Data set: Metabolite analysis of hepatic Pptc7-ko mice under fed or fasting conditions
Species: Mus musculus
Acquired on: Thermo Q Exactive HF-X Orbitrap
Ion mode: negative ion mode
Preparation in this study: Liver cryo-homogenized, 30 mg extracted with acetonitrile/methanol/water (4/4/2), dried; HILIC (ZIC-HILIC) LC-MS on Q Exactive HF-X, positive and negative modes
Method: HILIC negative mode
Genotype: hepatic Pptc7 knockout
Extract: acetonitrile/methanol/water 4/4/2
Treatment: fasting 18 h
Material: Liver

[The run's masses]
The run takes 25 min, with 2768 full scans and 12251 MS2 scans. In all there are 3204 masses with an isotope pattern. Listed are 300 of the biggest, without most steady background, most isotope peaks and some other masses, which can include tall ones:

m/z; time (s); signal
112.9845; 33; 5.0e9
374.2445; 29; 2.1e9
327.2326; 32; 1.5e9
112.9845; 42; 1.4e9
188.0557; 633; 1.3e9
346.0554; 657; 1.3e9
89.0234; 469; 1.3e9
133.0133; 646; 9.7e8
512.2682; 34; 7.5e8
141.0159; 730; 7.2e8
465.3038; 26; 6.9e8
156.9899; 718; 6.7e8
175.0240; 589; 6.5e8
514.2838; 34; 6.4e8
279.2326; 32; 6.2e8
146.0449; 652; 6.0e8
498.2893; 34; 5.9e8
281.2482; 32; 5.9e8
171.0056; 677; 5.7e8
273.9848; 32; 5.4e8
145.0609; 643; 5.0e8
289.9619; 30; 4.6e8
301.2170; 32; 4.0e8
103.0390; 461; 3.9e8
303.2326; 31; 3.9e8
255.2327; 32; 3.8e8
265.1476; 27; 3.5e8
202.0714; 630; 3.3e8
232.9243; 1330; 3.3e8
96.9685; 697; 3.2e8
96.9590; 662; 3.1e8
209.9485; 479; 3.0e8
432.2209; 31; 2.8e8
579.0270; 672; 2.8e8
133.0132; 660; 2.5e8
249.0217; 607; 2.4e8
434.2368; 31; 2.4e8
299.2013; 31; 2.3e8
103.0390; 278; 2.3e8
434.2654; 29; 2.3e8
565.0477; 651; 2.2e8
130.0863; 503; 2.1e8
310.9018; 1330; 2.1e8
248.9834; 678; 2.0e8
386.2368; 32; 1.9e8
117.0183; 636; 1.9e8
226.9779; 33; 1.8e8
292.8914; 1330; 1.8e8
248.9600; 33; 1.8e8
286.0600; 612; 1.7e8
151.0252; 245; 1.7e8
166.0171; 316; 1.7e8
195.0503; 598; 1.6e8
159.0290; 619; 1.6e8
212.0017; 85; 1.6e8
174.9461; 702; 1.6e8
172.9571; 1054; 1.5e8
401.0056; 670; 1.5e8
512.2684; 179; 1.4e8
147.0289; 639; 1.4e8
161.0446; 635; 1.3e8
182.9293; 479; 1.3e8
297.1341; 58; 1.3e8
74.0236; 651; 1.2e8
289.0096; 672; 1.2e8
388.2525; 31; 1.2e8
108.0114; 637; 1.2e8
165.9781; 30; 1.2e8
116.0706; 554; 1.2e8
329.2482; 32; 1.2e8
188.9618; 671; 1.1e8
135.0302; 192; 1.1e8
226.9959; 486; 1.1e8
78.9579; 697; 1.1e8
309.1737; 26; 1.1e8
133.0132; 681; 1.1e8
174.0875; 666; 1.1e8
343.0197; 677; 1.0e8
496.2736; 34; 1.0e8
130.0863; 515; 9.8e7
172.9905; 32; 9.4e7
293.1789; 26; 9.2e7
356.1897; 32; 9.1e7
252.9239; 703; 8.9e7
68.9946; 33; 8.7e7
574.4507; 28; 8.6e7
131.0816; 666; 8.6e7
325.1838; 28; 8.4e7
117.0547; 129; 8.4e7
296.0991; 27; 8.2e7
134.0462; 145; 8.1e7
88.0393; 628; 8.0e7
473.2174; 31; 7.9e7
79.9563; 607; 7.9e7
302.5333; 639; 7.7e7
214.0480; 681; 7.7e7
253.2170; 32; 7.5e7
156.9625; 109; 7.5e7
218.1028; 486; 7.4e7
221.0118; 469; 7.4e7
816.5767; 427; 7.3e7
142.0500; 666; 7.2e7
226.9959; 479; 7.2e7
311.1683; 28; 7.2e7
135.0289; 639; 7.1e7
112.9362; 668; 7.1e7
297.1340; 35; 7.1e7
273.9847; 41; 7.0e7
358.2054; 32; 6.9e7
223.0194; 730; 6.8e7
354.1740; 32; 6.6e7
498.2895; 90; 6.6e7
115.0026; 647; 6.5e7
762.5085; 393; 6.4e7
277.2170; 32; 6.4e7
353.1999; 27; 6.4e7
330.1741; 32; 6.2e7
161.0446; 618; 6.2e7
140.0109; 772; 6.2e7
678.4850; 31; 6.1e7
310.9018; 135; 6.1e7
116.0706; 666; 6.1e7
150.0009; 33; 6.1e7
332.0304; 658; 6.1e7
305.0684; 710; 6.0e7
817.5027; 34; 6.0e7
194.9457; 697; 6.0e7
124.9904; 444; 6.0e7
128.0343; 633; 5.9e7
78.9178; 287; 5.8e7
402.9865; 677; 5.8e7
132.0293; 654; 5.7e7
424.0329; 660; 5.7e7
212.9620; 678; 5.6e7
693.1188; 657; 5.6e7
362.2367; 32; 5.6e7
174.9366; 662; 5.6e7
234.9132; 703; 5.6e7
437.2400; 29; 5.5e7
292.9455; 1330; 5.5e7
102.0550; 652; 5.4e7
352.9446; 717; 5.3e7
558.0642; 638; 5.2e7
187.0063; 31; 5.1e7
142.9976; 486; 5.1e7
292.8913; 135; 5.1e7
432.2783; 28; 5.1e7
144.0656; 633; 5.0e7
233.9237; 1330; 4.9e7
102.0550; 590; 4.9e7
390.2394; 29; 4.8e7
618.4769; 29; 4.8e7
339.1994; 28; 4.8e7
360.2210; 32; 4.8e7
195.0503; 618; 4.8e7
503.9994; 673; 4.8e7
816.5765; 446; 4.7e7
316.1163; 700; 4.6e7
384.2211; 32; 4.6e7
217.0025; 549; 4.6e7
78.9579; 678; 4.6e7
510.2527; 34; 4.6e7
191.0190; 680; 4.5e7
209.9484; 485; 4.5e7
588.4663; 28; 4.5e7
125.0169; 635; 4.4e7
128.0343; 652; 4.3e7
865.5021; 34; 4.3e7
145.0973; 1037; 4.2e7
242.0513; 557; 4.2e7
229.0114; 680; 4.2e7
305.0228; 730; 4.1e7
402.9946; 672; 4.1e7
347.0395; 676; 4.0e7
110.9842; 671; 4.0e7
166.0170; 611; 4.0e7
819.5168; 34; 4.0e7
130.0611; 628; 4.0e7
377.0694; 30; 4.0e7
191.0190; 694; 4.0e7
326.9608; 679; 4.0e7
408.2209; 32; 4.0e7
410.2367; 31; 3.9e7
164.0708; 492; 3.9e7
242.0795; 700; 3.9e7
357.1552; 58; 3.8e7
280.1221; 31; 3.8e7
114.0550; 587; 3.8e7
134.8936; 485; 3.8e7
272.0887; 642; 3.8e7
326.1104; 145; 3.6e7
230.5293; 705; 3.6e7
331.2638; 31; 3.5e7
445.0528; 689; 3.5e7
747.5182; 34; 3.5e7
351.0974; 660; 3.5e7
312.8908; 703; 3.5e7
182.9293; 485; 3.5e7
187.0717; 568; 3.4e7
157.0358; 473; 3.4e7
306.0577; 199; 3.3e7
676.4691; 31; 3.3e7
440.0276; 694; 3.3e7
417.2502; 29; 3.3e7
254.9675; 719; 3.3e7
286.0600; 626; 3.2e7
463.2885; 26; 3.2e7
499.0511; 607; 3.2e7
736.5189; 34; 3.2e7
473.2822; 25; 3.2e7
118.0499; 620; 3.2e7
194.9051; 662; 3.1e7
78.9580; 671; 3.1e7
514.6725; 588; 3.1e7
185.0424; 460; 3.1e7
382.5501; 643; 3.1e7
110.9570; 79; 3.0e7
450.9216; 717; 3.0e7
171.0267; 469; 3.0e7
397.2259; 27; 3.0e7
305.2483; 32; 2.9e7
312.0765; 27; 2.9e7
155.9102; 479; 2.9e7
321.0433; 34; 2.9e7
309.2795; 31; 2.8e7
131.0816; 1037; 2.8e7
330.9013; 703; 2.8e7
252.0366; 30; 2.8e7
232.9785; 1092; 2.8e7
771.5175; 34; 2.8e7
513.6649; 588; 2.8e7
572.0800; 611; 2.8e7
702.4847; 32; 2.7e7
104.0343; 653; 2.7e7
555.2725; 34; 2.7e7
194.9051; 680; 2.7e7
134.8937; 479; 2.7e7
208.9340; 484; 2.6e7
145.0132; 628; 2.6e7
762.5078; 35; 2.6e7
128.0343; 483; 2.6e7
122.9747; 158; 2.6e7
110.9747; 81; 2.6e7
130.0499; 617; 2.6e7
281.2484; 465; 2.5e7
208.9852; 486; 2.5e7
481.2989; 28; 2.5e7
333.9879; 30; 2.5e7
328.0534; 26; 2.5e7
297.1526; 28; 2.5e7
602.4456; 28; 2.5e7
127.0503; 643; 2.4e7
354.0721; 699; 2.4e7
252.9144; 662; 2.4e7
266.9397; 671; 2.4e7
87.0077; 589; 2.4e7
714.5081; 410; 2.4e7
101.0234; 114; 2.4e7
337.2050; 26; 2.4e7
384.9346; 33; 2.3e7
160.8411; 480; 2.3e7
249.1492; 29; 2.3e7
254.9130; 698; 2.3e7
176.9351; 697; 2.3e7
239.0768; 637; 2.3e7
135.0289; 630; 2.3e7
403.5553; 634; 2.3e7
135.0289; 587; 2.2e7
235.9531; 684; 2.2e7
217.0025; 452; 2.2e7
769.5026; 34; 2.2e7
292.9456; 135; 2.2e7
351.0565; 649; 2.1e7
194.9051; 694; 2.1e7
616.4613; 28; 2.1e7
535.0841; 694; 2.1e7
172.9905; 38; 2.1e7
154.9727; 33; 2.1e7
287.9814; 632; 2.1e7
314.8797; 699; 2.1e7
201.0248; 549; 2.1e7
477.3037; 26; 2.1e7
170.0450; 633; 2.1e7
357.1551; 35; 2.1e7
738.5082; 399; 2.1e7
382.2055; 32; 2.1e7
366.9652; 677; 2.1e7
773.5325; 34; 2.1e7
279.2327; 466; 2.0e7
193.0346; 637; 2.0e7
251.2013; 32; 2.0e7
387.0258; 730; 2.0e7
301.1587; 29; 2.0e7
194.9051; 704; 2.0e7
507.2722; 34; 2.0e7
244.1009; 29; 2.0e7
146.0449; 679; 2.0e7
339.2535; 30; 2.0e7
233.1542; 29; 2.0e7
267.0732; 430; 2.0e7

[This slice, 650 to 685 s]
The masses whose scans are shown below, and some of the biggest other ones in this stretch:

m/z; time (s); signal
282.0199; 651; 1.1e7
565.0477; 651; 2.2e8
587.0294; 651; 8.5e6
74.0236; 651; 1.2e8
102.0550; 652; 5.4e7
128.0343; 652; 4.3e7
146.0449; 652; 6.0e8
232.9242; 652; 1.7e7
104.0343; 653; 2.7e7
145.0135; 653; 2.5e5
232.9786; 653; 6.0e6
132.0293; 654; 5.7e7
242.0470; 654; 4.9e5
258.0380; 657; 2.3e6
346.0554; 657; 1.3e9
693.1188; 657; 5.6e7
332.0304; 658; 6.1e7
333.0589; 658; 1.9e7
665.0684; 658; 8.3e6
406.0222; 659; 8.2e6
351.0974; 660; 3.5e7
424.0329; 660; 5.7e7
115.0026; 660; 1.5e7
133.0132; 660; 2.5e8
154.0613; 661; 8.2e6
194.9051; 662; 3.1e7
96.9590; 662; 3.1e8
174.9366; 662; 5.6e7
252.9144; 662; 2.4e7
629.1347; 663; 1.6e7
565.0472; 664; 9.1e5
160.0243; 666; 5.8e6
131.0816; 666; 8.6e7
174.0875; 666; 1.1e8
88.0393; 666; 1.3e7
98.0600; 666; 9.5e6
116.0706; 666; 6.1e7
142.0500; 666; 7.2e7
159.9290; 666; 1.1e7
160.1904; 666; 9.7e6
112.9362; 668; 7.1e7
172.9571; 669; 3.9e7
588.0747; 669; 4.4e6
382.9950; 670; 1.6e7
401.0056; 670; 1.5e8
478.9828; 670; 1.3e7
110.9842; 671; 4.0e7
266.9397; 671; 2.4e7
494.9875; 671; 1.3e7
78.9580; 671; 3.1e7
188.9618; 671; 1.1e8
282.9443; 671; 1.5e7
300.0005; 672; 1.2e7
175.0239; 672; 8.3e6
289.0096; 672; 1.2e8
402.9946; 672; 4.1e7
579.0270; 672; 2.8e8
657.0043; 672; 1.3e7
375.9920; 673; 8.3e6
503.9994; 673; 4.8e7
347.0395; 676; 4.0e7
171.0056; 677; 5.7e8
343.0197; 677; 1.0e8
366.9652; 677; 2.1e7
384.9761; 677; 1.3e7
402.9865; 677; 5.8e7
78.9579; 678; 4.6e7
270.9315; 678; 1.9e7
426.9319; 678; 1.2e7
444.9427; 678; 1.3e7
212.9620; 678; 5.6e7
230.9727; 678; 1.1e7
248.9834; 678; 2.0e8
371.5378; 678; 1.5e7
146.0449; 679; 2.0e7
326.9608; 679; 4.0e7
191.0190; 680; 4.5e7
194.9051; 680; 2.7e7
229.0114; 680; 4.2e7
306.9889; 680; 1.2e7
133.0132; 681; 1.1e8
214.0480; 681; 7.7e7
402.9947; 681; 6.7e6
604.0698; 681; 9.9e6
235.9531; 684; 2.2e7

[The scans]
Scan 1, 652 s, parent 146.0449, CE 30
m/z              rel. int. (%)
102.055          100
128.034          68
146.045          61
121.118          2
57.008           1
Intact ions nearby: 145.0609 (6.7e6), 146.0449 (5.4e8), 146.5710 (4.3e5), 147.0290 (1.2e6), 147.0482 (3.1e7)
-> Likely glutamic acid, NC(CCC(=O)O)C(=O)O (C5H9NO4, [M-H]-). A better scan would help confirm this. Estimated probability 0.87.
Possible structures for C5H9NO4 [M-H]- (probability): glutamic acid, NC(CCC(=O)O)C(=O)O: 87%; not listed: 13%
Peak formulas, by exact mass: 102.055 C4H8NO2- (CO2 lost); 128.034 C5H6NO3- (H2O lost); 146.045 C5H8NO4- (precursor)

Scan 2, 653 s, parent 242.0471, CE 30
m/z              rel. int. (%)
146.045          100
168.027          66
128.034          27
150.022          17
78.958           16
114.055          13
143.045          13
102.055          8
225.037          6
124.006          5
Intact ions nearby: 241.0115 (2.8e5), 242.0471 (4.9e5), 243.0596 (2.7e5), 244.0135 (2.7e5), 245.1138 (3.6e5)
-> Formula: undetermined. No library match.

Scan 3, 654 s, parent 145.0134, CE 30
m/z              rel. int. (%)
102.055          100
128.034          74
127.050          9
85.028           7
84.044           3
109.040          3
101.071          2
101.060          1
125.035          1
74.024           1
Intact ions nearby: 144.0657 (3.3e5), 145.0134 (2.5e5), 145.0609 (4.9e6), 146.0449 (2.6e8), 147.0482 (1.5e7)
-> Formula: undetermined. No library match. The spectrum may be mixed.

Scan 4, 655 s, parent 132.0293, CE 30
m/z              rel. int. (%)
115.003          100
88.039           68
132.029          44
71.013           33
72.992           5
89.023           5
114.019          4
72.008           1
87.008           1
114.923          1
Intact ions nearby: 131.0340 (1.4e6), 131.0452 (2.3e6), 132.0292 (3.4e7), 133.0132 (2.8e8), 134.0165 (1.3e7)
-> Tentatively Aspartic acid, NC(CC(=O)O)C(=O)O or a related isomer (C4H7NO4, [M-H]-). Estimated probability 0.59.
Possible structures for C4H7NO4 [M-H]- (probability): Aspartic acid, NC(CC(=O)O)C(=O)O: 48%; 4-amino-2-hydroxy-4-oxobutanoic acid, NC(=O)CC(O)C(=O)O: 9%; not listed: 43%
Peak formulas, by exact mass: 71.013 C3H3O2- (CH3NO2 lost); 72.992 C2HO3- (C2H5NO lost); 88.039 C3H6NO2- (CO2 lost); 89.023 C3H5O3- (HNCO lost); 114.019 C4H4NO3- (H2O lost); 115.003 C4H3O4- (NH3 lost); 132.029 C4H6NO4- (precursor)

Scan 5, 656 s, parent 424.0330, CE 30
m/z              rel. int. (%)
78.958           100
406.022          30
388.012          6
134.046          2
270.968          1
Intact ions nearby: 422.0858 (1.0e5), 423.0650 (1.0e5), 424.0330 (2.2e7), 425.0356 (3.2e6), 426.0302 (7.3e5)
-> C11H15N5O9PS-; most likely C11H16N5O9PS as [M-H]-. No structure assigned. Estimated probability 0.73.
Possible structures for C11H16N5O9PS [M-H]- (probability): Nc1ncnc2c1ncn2C1OC(COP(=O)(O)CS(=O)(=O)O)C(O)C1O: 21%; Nc1ncnc2c1ncn2C1OC(COS(=O)(=O)CP(=O)(O)O)C(O)C1O (in silico): 3%; not listed: 76%
Peak formulas, by exact mass: 78.958 O3P-

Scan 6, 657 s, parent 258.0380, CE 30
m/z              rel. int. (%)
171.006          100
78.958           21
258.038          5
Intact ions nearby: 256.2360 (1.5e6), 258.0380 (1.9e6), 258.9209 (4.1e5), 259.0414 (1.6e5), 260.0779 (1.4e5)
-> [M-H]- of C6H14NO8P; best candidate, uncertain: glycero-3-phosphoserine, NC(COP(=O)(O)OCC(O)CO)C(=O)O. Estimated probability 0.63. Class: Glycerophospholipids.
Possible structures for C6H14NO8P [M-H]- (probability): glycero-3-phosphoserine, NC(COP(=O)(O)OCC(O)CO)C(=O)O: 63%; NC(COP(=O)(O)OC(CO)CO)C(=O)O: 5%; not listed: 32%
Peak formulas, by exact mass: 78.958 O3P-; 171.006 C3H8O6P- (C3H5NO2 lost); 258.038 C6H13NO8P- (precursor)

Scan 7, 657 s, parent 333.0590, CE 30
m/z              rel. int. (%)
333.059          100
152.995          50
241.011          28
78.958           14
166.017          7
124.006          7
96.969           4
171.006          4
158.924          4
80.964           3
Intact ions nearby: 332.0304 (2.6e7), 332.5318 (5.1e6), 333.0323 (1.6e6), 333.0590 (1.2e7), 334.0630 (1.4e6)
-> Precursor loses C6H12O6 to 152.995. Tentative formulas, best first: C10H14N4O7P- 0.15. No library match.

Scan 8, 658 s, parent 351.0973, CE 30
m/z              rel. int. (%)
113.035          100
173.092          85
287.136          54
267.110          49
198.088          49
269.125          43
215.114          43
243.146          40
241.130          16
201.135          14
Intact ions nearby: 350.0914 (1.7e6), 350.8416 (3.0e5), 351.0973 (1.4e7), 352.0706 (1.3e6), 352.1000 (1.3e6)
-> Formula: undetermined. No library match.

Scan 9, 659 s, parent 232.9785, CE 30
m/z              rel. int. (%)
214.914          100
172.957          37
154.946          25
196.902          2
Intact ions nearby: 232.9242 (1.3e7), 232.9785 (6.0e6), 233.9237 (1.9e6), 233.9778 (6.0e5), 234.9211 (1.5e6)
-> Likely inorganic or metal-containing ion. Estimated probability 0.80. The spectrum may be mixed.

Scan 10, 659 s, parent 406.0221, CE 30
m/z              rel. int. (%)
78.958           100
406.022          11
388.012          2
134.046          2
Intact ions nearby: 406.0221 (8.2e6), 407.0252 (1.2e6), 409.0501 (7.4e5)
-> Comes out with scan 5, and together they fit one molecule, C11H16N5O9PS, as [M-H]- there and [M-H-H2O]- here. That would make the ion C11H13N5O8PS-.
Peak formulas, by exact mass: 78.958 O3P-; 406.022 C11H13N5O8PS- (precursor)

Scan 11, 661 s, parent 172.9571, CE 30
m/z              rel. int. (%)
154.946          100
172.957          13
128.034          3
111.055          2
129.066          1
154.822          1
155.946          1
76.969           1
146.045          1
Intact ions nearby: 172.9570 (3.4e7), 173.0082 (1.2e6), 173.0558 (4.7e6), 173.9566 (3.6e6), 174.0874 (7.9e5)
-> Likely inorganic or metal-containing ion. Estimated probability 0.80.

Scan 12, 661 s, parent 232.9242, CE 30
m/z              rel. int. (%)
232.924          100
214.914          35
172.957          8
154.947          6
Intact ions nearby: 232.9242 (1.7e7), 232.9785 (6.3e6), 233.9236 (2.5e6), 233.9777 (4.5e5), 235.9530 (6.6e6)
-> Likely inorganic or metal-containing ion. Estimated probability 0.80.

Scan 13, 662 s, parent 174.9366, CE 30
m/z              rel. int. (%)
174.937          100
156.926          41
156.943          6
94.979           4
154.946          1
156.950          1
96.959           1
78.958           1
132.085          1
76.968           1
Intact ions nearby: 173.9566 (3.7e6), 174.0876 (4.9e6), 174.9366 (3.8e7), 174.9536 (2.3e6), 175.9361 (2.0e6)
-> Likely inorganic or metal-containing ion. Estimated probability 0.80.

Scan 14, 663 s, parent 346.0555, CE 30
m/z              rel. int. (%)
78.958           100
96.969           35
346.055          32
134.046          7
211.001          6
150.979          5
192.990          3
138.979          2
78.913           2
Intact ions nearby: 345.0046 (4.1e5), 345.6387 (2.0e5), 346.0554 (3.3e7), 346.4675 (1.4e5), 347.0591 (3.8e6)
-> Neutral formula C10H14N5O7P ([M-H]-); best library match adenosine 5'-monophosphate, SMILES Nc1ncnc2c1ncn2C1OC(COP(=O)(O)O)C(O)C1O. Ambiguous: 3'-AMP (Nc1ncnc2c1ncn2C1OC(CO)C(OP(=O)(O)O)C1O) fits too. (Nucleosides, nucleotides, and analogues > Purine nucleotides).
Peak formulas, by exact mass: 78.958 O3P-; 96.969 H2O4P-; 134.046 C5H4N5-; 138.979 C2H4O5P-; 150.979 C3H4O5P-; 346.055 C10H13N5O7P- (precursor)

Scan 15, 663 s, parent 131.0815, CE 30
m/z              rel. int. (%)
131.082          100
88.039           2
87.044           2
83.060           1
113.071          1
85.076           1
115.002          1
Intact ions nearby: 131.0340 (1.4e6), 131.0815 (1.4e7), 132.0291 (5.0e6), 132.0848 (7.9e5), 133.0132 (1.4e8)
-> Composition C5H11N2O2-; not identified further. Estimated probability 0.92.
Peak formulas, by exact mass: 83.060 C4H7N2- (CH4O2 lost); 85.076 C4H9N2- (CH2O2 lost); 87.044 C4H7O2- (CH4N2 lost); 88.039 C3H6NO2- (C2H5N lost); 113.071 C5H9N2O- (H2O lost); 131.082 C5H11N2O2- (precursor)

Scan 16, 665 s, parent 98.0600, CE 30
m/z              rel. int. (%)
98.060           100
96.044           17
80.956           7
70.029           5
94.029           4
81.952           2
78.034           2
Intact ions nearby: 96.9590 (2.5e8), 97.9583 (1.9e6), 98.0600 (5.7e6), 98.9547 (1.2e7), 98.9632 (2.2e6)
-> Precursor loses C2H4 to 70.029. Formula: undetermined. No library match.

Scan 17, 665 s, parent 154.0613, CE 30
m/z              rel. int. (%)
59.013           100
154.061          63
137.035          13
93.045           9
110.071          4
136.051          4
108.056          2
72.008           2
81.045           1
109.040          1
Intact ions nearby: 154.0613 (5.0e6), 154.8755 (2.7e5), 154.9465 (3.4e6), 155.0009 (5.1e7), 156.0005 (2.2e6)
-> Best structure, with high confidence: histidine, NC(Cc1c[nH]cn1)C(=O)O (C6H9N3O2, [M-H]-). Estimated probability 0.95. Class: Carboxylic acids and derivatives.
Possible structures for C6H9N3O2 [M-H]- (probability): histidine, NC(Cc1c[nH]cn1)C(=O)O: 95%; not listed: 5%
Peak formulas, by exact mass: 59.013 C2H3O2- acetate or sugar cross-ring ion; 93.045 C5H5N2- (CH3NO2 lost); 110.071 C5H8N3- (CO2 lost); 137.035 C6H5N2O2- (NH3 lost); 154.061 C6H8N3O2- (precursor)

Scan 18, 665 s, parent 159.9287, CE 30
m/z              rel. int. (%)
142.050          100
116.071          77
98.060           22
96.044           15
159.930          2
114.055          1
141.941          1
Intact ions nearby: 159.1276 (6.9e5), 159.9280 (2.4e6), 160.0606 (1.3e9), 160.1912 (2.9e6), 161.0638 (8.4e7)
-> Formula: undetermined. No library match. The spectrum may be mixed.

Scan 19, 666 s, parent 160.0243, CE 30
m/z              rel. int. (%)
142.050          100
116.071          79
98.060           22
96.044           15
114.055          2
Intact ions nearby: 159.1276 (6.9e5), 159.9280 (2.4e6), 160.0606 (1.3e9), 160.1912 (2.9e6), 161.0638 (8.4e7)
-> Formula: undetermined. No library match. The spectrum may be mixed.

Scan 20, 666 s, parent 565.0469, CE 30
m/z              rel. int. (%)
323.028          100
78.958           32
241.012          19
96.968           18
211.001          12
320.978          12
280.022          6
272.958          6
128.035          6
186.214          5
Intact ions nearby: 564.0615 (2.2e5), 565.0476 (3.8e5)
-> C15H24N2O17P2, seen as [M-H]-. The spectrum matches Uridine diphosphate glucose, O=c1ccn(C2OC(COP(=O)(O)OP(=O)(O)OC3OC(CO)C(O)C(O)C3O)C(O)C2O)c(=O)[nH]1 (MSI level 2). Isomers are not excluded. Compound class: Nucleosides, nucleotides, and analogues / Pyrimidine nucleotides.
Peak formulas, by exact mass: 78.958 O3P-; 96.968 H2O4P-; 211.001 C5H8O7P-; 323.028 C7H17O10P2-

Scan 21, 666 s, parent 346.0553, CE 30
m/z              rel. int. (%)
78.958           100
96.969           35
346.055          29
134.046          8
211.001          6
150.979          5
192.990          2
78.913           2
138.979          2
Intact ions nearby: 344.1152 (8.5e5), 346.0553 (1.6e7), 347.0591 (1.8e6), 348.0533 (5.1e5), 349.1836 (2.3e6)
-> C10H14N5O7P, seen as [M-H]-. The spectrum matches adenosine 5'-monophosphate, Nc1ncnc2c1ncn2C1OC(COP(=O)(O)O)C(O)C1O (MSI level 2). The spectrum does not separate it from 3'-AMP (Nc1ncnc2c1ncn2C1OC(CO)C(OP(=O)(O)O)C1O). Compound class: Nucleosides, nucleotides, and analogues > Purine nucleotides.
Peak formulas, by exact mass: 78.958 O3P-; 96.969 H2O4P-; 134.046 C5H4N5-; 138.979 C2H4O5P-; 150.979 C3H4O5P-; 346.055 C10H13N5O7P- (precursor)

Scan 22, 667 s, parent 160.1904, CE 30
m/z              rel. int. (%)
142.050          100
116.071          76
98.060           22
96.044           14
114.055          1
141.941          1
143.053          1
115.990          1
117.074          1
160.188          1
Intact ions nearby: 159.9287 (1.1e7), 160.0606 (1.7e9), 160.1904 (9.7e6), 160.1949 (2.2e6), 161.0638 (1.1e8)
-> Formula: undetermined. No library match. The spectrum may be mixed.

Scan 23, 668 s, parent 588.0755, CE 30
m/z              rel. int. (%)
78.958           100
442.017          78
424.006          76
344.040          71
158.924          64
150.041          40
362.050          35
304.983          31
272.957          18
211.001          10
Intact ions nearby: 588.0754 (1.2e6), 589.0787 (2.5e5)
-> Neutral formula C16H25N5O15P2 ([M-H]-); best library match GDP-L-fucose, SMILES CC1OC(OP(=O)(O)OP(=O)(O)OCC2OC(n3cnc4c(=O)[nH]c(N)nc43)C(O)C2O)C(O)C(O)C1O. No standard was run, so an isomer is possible. Class: Nucleosides, nucleotides, and analogues > Purine nucleotides.
Peak formulas, by exact mass: 78.958 O3P-; 150.041 C5H4N5O-; 424.006 C15H12N3O8P2-; 442.017 C15H14N3O9P2-

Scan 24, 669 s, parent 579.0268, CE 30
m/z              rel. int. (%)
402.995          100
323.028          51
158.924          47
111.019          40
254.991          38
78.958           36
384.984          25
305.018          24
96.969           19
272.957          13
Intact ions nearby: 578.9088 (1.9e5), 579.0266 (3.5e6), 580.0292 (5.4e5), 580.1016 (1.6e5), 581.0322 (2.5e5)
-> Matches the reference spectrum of Uridine 5'-diphosphoglucuronic acid. Formula C15H22N2O18P2, ion [M-H]-, structure C1(O)C(O)C(COP(=O)(O)OP(=O)(O)OC2OC(C(=O)O)C(O)C(O)C2O)OC1n1ccc(=O)[nH]c1=O. A positional isomer or stereoisomer could give the same spectrum. Belongs to Pyrimidine nucleotides.
Peak formulas, by exact mass: 78.958 O3P-; 96.969 H2O4P-; 111.019 C4H3N2O2-; 305.018 C7H15O9P2-; 323.028 C7H17O10P2-; 402.995 C14H13O10P2-

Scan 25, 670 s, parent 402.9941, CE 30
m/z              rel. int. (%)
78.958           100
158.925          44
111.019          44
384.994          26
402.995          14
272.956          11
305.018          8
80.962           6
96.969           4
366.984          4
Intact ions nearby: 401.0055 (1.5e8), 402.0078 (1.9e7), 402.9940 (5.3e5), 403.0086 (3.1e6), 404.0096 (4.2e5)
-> Appears at about the same time as scan 24, which has this ion among its fragments, so it may be a piece broken off in the ion source. Going by this scan only: [M-H]-, C9H14N2O12P2, O=c1ccn(C2OC(COP(=O)(O)OP(=O)(O)O)C(O)C2O)c(=O)[nH]1, Uridine 5'-diphosphate [level 2]. Class: Nucleosides, nucleotides, and analogues > Pyrimidine nucleotides.
Peak formulas, by exact mass: 78.958 O3P- metaphosphate; 96.969 H2O4P- dihydrogen phosphate; 111.019 C4H3N2O2- (piece *n1ccc(=O)[nH]c1=O); 272.956 C5H7O9P2-; 402.995 C9H13N2O12P2- (precursor)

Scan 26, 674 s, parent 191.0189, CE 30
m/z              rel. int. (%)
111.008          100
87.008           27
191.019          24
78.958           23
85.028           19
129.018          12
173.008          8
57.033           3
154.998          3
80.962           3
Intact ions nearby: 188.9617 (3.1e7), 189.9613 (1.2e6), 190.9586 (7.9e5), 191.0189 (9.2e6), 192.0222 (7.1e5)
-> Level 2: Citric acid | C6H8O7 | [M-H]- | O=C(O)CC(O)(CC(=O)O)C(=O)O. (Organic acids and derivatives > Carboxylic acids and derivatives).
Peak formulas, by exact mass: 57.033 C3H5O-; 85.028 C4H5O2-; 87.008 C3H3O3-; 111.008 C5H3O3- (CH4O4 lost); 129.018 C5H5O4- (CH2O3 lost); 173.008 C6H5O6- (H2O lost); 191.019 C6H7O7- (precursor)

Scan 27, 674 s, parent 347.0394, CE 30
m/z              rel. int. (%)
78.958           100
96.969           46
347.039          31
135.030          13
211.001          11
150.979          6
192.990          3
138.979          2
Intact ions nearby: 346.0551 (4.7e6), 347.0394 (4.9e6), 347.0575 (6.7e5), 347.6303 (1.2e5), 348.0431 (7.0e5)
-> [M-H]- of Inosine-5'-monophosphate (C10H13N4O8P); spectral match. O=P(O)(O)OCC1OC(n2cnc3c(O)ncnc32)C(O)C1O. Class: Nucleosides, nucleotides, and analogues / Purine nucleotides.
Peak formulas, by exact mass: 78.958 O3P- metaphosphate; 96.969 H2O4P- dihydrogen phosphate; 135.030 C5H3N4O- (piece *n1cnc2c(O)ncnc21); 138.979 C2H4O5P-; 150.979 C3H4O5P-; 347.039 C10H12N4O8P- (precursor)

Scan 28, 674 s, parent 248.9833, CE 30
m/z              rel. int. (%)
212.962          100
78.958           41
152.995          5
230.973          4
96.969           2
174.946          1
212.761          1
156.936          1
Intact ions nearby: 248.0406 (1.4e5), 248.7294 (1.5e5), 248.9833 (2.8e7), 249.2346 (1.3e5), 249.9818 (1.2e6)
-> Likely inorganic or metal-containing ion. Estimated probability 0.80.

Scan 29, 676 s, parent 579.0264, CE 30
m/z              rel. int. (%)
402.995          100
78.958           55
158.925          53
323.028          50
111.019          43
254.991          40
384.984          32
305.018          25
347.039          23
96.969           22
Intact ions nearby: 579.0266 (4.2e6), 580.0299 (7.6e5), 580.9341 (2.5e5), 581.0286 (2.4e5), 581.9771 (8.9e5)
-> Level 2: Uridine 5'-diphosphoglucuronic acid | C15H22N2O18P2 | [M-H]- | O=C(O)C1OC(OP(=O)(O)OP(=O)(O)OCC2OC(n3ccc(=O)[nH]c3=O)C(O)C2O)C(O)C(O)C1O Regioisomers cannot be ruled out by MS2. Belongs to Pyrimidine nucleotides.
Peak formulas, by exact mass: 78.958 O3P-; 96.969 H2O4P-; 111.019 C4H3N2O2-; 305.018 C7H15O9P2-; 323.028 C7H17O10P2-; 402.995 C14H13O10P2-

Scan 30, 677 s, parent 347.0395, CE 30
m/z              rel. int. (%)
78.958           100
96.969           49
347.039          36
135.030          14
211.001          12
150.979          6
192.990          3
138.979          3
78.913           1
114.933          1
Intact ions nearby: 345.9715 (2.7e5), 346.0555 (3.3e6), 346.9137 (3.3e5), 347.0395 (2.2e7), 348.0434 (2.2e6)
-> [M-H]- of Inosine-5'-monophosphate (C10H13N4O8P); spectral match. O=P(O)(O)OCC1OC(n2cnc3c(O)ncnc32)C(O)C1O. Compound class: Purine nucleotides.
Peak formulas, by exact mass: 78.958 O3P- metaphosphate; 96.969 H2O4P- dihydrogen phosphate; 135.030 C5H3N4O- (piece *n1cnc2c(O)ncnc21); 138.979 C2H4O5P-; 150.979 C3H4O5P-; 347.039 C10H12N4O8P- (precursor)

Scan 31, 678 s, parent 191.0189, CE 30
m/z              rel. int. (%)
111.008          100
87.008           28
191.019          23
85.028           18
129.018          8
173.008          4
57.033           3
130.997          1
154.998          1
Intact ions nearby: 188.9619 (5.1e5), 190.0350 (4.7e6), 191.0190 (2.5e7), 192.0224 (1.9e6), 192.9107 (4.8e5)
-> [M-H]- of Citric acid (C6H8O7); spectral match. O=C(O)CC(O)(CC(=O)O)C(=O)O. Compound class: Organic acids and derivatives / Carboxylic acids and derivatives.
Peak formulas, by exact mass: 57.033 C3H5O-; 85.028 C4H5O2-; 87.008 C3H3O3-; 111.008 C5H3O3- (CH4O4 lost); 129.018 C5H5O4- (CH2O3 lost); 130.997 C4H3O5- (piece *C(O)(CC(=O)O)C(=O)O); 173.008 C6H5O6- (H2O lost); 191.019 C6H7O7- (precursor)

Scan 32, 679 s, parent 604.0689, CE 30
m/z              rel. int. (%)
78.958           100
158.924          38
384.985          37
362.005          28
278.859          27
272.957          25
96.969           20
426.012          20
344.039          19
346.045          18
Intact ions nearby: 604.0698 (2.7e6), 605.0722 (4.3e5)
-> Tentatively Guanosine diphosphate mannose, Nc1nc2c(ncn2C2OC(COP(=O)(O)OP(=O)(O)OC3OC(CO)C(O)C(O)C3O)C(O)C2O)c(=O)[nH]1 or a related isomer (C16H25N5O16P2, [M-H]-). Estimated probability 0.58.
Possible structures for C16H25N5O16P2 [M-H]- (probability): Guanosine diphosphate mannose, Nc1nc2c(ncn2C2OC(COP(=O)(O)OP(=O)(O)OC3OC(CO)C(O)C(O)C3O)C(O)C2O)c(=O)[nH]1: 34%; not listed: 66%
Peak formulas, by exact mass: 78.958 O3P-; 96.969 H2O4P-

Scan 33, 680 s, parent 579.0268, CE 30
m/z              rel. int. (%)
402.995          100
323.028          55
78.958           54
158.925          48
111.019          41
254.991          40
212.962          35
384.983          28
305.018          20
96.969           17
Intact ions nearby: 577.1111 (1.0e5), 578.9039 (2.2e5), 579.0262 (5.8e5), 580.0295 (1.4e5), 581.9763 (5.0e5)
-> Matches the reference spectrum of Uridine 5'-diphosphoglucuronic acid. Formula C15H22N2O18P2, ion [M-H]-, structure O=C(O)C1OC(OP(=O)(O)OP(=O)(O)OCC2OC(n3ccc(=O)[nH]c3=O)C(O)C2O)C(O)C(O)C1O. No standard was run, so an isomer is possible. (Pyrimidine nucleotides).
Peak formulas, by exact mass: 78.958 O3P-; 96.969 H2O4P-; 111.019 C4H3N2O2-; 305.018 C7H15O9P2-; 323.028 C7H17O10P2-; 402.995 C14H13O10P2-

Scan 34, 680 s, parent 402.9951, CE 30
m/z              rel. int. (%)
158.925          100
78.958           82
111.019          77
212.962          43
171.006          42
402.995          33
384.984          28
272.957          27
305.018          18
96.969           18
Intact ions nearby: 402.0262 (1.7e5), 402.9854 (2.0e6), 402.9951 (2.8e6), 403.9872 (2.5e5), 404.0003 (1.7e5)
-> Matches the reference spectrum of Uridine 5'-diphosphate. Formula C9H14N2O12P2, ion [M-H]-, structure O=c1ccn(C2OC(COP(=O)(O)OP(=O)(O)O)C(O)C2O)c(=O)[nH]1. Belongs to Nucleosides, nucleotides, and analogues / Pyrimidine nucleotides.
Peak formulas, by exact mass: 78.958 O3P- metaphosphate; 96.969 H2O4P- dihydrogen phosphate; 111.019 C4H3N2O2- (piece *n1ccc(=O)[nH]c1=O); 272.957 C8H5NO6P2-•; 402.995 C9H13N2O12P2- (precursor)

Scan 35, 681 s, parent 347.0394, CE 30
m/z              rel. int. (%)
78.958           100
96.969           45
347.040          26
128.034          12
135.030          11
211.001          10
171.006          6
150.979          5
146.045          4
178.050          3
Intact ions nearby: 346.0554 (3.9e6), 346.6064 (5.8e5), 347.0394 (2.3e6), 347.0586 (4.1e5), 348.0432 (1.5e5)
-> Neutral formula C10H13N4O8P ([M-H]-); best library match Inosine-5'-monophosphate, SMILES O=P(O)(O)OCC1OC(n2cnc3c(O)ncnc32)C(O)C1O. (Purine nucleotides).
Peak formulas, by exact mass: 78.958 O3P- metaphosphate; 96.969 H2O4P- dihydrogen phosphate; 135.030 C5H3N4O- (piece *n1cnc2c(O)ncnc21); 150.979 C3H4O5P-; 347.040 C10H12N4O8P- (precursor)

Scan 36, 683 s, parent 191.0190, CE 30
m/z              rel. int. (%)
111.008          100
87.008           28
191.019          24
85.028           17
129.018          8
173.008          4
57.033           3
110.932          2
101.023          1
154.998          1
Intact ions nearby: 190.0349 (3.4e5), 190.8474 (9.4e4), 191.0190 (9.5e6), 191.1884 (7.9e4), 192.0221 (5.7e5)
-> Level 2: Citric acid | C6H8O7 | [M-H]- | O=C(O)CC(O)(CC(=O)O)C(=O)O. (Organic acids and derivatives > Carboxylic acids and derivatives).
Peak formulas, by exact mass: 57.033 C3H5O-; 85.028 C4H5O2-; 87.008 C3H3O3-; 101.023 C4H5O3- (C2H2O4 lost); 111.008 C5H3O3- (CH4O4 lost); 129.018 C5H5O4- (CH2O3 lost); 173.008 C6H5O6- (H2O lost); 191.019 C6H7O7- (precursor)

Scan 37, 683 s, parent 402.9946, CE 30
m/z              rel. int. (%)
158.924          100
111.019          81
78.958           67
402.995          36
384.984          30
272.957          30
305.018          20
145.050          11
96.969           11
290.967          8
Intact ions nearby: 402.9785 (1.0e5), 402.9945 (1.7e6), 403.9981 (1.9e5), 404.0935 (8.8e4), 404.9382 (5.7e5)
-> Neutral formula C9H14N2O12P2 ([M-H]-); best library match Uridine 5'-diphosphate, SMILES O=c1ccn(C2OC(COP(=O)(O)OP(=O)(O)O)C(O)C2O)c(=O)[nH]1. Class: Nucleosides, nucleotides, and analogues / Pyrimidine nucleotides.
Peak formulas, by exact mass: 78.958 O3P- metaphosphate; 96.969 H2O4P- dihydrogen phosphate; 111.019 C4H3N2O2- (piece *n1ccc(=O)[nH]c1=O); 272.957 C8H5NO6P2-•; 402.995 C9H13N2O12P2- (precursor)

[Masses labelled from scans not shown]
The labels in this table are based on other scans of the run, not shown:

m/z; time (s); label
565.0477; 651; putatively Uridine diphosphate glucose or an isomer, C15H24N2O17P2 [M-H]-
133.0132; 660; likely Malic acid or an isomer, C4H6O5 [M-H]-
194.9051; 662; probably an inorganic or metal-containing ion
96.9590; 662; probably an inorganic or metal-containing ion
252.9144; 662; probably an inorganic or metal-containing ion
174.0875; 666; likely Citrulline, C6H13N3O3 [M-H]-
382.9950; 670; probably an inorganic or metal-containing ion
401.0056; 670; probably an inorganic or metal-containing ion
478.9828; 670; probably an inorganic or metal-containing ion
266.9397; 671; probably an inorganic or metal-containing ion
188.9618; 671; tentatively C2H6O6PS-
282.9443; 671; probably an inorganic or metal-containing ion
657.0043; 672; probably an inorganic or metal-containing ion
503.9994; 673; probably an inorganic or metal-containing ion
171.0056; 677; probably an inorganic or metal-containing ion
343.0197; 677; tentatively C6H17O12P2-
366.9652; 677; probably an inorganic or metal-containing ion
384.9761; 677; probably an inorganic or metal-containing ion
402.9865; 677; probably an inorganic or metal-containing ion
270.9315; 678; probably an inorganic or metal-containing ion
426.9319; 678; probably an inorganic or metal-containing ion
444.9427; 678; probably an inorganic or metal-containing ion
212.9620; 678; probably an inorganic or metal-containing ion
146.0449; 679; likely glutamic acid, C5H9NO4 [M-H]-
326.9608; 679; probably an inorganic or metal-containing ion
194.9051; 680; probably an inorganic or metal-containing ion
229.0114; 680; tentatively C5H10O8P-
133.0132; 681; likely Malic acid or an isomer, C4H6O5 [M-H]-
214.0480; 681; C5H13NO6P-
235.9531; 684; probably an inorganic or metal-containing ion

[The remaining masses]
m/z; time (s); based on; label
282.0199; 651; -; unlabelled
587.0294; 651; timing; probably [M+Na-2H]- of the molecule that gives 565.0477 (putatively Uridine diphosphate glucose or an isomer)
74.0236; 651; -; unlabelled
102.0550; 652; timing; probably an in-source fragment of the molecule that gives 146.0449 (likely glutamic acid)
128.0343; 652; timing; probably [M-H-H2O]- of the molecule that gives 146.0449 (likely glutamic acid)
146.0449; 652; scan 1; likely glutamic acid, C5H9NO4 [M-H]-
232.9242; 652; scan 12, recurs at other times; probably an inorganic or metal-containing ion (perhaps background, or a peak's tail)
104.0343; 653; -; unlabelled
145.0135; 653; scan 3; unlabelled
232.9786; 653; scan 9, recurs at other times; probably an inorganic or metal-containing ion (perhaps background, or a peak's tail)
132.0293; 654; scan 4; tentatively Aspartic acid or an isomer, C4H7NO4 [M-H]-
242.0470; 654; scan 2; unlabelled
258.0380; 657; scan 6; tentatively glycero-3-phosphoserine, C6H14NO8P [M-H]-
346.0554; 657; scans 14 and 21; putatively adenosine 5'-monophosphate or an isomer, C10H14N5O7P [M-H]-
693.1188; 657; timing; probably [2M-H]- of the molecule that gives 346.0554 (putatively adenosine 5'-monophosphate or an isomer)
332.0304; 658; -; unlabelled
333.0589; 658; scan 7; unlabelled
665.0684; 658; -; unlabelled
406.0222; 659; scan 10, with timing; probably [M-H-H2O]- of the molecule that gives 424.0329 (C11H16N5O9PS)
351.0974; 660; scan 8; unlabelled
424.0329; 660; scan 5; probably C11H16N5O9PS [M-H]-
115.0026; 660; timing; probably [M-H-H2O]- of the molecule that gives 133.0132 (likely Malic acid or an isomer)
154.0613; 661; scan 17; histidine, C6H9N3O2 [M-H]-
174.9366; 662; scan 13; probably an inorganic or metal-containing ion
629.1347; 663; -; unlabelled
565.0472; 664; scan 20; putatively Uridine diphosphate glucose or an isomer, C15H24N2O17P2 [M-H]-
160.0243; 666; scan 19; unlabelled
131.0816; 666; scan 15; C5H11N2O2-
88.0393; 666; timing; probably an in-source fragment of the molecule that gives 131.0816 (C5H11N2O2-)
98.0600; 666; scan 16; unlabelled
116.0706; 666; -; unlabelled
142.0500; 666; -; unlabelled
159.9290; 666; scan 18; unlabelled
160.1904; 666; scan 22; unlabelled
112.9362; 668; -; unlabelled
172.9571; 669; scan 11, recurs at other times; probably an inorganic or metal-containing ion (perhaps background, or a peak's tail)
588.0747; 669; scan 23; putatively GDP-L-fucose or an isomer, C16H25N5O15P2 [M-H]-
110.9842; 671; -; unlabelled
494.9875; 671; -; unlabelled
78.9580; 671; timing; probably an in-source fragment of the molecule that gives 579.0270 (putatively Uridine 5'-diphosphoglucuronic acid or an isomer)
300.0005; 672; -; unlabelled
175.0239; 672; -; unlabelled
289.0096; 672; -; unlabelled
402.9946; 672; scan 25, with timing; putatively Uridine 5'-diphosphate, C9H14N2O12P2 [M-H]-, though it may just be an in-source fragment of the molecule that gives 579.0270 (putatively Uridine 5'-diphosphoglucuronic acid or an isomer)
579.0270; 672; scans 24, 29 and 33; putatively Uridine 5'-diphosphoglucuronic acid or an isomer, C15H22N2O18P2 [M-H]-
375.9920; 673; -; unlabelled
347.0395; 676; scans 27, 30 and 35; putatively Inosine-5'-monophosphate, C10H13N4O8P [M-H]-
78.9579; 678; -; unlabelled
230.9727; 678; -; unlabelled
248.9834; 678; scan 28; probably an inorganic or metal-containing ion
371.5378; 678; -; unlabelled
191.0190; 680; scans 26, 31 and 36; putatively Citric acid, C6H8O7 [M-H]-
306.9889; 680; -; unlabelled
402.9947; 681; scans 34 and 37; putatively Uridine 5'-diphosphate, C9H14N2O12P2 [M-H]-
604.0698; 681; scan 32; tentatively Guanosine diphosphate mannose or an isomer, C16H25N5O16P2 [M-H]-

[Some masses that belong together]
- At 651 s, 2 masses probably come from one molecule, putatively Uridine diphosphate glucose or an isomer (C15H24N2O17P2): 565.0477 [M-H]- and 587.0294 [M+Na-2H]-.
- At 652 s, 3 masses probably come from one molecule, likely glutamic acid (C5H9NO4): 146.0449 [M-H]-, 128.0343 [M-H-H2O]- and 102.0550 fragment.
- At 657 s, 2 masses probably come from one molecule, putatively adenosine 5'-monophosphate or an isomer (C10H14N5O7P): 346.0554 [M-H]- and 693.1188 [2M-H]-.
- At 660 s, 2 masses probably come from one molecule, C11H16N5O9PS: 424.0329 [M-H]- and 406.0222 [M-H-H2O]-.
- At 660 s, 2 masses probably come from one molecule, likely Malic acid or an isomer (C4H6O5): 133.0132 [M-H]- and 115.0026 [M-H-H2O]-.
- At 672 s, 2 masses probably come from one molecule, putatively Uridine 5'-diphosphoglucuronic acid or an isomer (C15H22N2O18P2): 579.0270 [M-H]- and 78.9580 fragment.